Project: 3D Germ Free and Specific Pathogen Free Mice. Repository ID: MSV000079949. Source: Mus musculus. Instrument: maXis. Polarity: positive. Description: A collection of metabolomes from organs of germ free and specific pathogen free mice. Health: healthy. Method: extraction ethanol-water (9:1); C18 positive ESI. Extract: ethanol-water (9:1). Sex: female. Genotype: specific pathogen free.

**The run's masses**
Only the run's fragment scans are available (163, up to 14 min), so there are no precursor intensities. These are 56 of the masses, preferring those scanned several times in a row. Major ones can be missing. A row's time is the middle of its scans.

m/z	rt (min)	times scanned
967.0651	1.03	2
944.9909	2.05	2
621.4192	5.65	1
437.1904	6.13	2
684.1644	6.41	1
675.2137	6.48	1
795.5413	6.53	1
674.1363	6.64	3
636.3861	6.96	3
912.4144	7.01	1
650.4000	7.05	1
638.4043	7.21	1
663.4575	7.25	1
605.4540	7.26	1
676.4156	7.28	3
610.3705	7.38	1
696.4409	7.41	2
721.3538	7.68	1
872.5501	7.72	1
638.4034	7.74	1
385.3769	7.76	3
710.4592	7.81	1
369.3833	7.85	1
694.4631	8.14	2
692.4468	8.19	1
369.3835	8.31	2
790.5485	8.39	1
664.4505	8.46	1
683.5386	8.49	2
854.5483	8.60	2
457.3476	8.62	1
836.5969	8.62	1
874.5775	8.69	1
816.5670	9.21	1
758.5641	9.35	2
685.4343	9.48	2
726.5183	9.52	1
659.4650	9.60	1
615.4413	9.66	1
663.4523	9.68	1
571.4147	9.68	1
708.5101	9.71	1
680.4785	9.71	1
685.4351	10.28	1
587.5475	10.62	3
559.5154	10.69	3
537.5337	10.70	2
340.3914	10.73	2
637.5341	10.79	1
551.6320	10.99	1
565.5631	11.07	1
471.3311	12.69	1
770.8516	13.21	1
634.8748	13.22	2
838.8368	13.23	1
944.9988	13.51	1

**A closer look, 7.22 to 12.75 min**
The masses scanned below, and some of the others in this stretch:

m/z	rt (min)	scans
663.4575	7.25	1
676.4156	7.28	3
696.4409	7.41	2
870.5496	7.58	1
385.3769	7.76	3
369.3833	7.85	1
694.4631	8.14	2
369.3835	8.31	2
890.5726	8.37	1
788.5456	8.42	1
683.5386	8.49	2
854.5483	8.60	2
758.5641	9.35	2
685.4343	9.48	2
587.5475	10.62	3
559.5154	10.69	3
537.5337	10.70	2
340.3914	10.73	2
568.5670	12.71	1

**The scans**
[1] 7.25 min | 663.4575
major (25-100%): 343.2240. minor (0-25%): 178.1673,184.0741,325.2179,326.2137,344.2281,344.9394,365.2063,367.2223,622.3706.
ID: Ion formula C40H64NaO6+; adduct and structure open. Confidence 0.98.
Peaks: 367.2223 C22H32NaO3+ | 343.2240 C20H32NaO3+ | 325.2179 C22H29O2+

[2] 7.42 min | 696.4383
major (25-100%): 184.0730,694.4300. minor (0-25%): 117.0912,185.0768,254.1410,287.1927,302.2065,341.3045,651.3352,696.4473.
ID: Fragments with one fitting formula: 117.0912 C6H13O2+.

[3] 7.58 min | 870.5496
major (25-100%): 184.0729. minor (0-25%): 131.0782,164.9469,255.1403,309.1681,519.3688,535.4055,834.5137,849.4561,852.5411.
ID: Ion formula C46H81NO12P+; adduct and structure open. Confidence 0.92. Class: Glycerophospholipids.
Peaks: 852.5411 C46H79NO11P+ (loss of H2O) | 519.3688 C31H51O6+ | 309.1681 C17H25O5+

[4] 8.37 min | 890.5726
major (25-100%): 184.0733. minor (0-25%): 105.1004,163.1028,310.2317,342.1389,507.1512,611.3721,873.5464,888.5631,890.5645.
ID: Best ion formula, uncertain: C46H85NO13P+. Another ion of the same compound would help confirm this. Confidence 0.50.
Peaks: 873.5464 C46H82O13P+ (loss of NH3) | 611.3721 C33H56O8P+ | 507.1512 C20H30NO12P+•

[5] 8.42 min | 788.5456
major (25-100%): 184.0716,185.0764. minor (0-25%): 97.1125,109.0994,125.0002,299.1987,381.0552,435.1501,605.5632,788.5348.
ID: Best ion formula, uncertain: C42H79NO10P+. A better scan would help confirm this.

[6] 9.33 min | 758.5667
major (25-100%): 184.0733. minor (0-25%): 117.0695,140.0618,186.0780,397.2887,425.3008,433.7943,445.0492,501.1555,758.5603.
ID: PC 34:2, C42H80NO8P, [M+H]+; phosphatidylcholine by its class-specific fragments.
Peaks: 758.5603 precursor | 425.3008 C21H46O6P+ | 117.0695 C9H9+

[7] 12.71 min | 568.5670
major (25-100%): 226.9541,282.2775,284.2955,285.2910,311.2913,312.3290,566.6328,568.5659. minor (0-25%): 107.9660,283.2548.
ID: Best ion formula, uncertain: C36H74NO3+. Much of the strong signal is not assigned to this ion.

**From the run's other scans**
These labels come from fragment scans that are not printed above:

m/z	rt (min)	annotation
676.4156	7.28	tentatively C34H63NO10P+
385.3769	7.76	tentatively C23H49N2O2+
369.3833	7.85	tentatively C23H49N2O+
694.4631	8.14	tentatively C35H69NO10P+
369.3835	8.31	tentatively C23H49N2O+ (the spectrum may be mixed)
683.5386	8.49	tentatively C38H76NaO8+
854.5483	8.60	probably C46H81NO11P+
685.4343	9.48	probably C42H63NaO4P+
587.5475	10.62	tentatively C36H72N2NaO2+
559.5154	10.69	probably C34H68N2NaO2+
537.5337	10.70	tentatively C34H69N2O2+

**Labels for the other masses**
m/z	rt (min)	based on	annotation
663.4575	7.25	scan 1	C40H64NaO6+
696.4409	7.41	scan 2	unlabelled
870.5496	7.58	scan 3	C46H81NO12P+
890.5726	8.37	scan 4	tentatively C46H85NO13P+
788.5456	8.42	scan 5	tentatively C42H79NO10P+
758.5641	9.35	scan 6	PC 34:2, C42H80NO8P [M+H]+
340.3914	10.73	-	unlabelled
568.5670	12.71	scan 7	tentatively C36H74NO3+ (the spectrum may be mixed)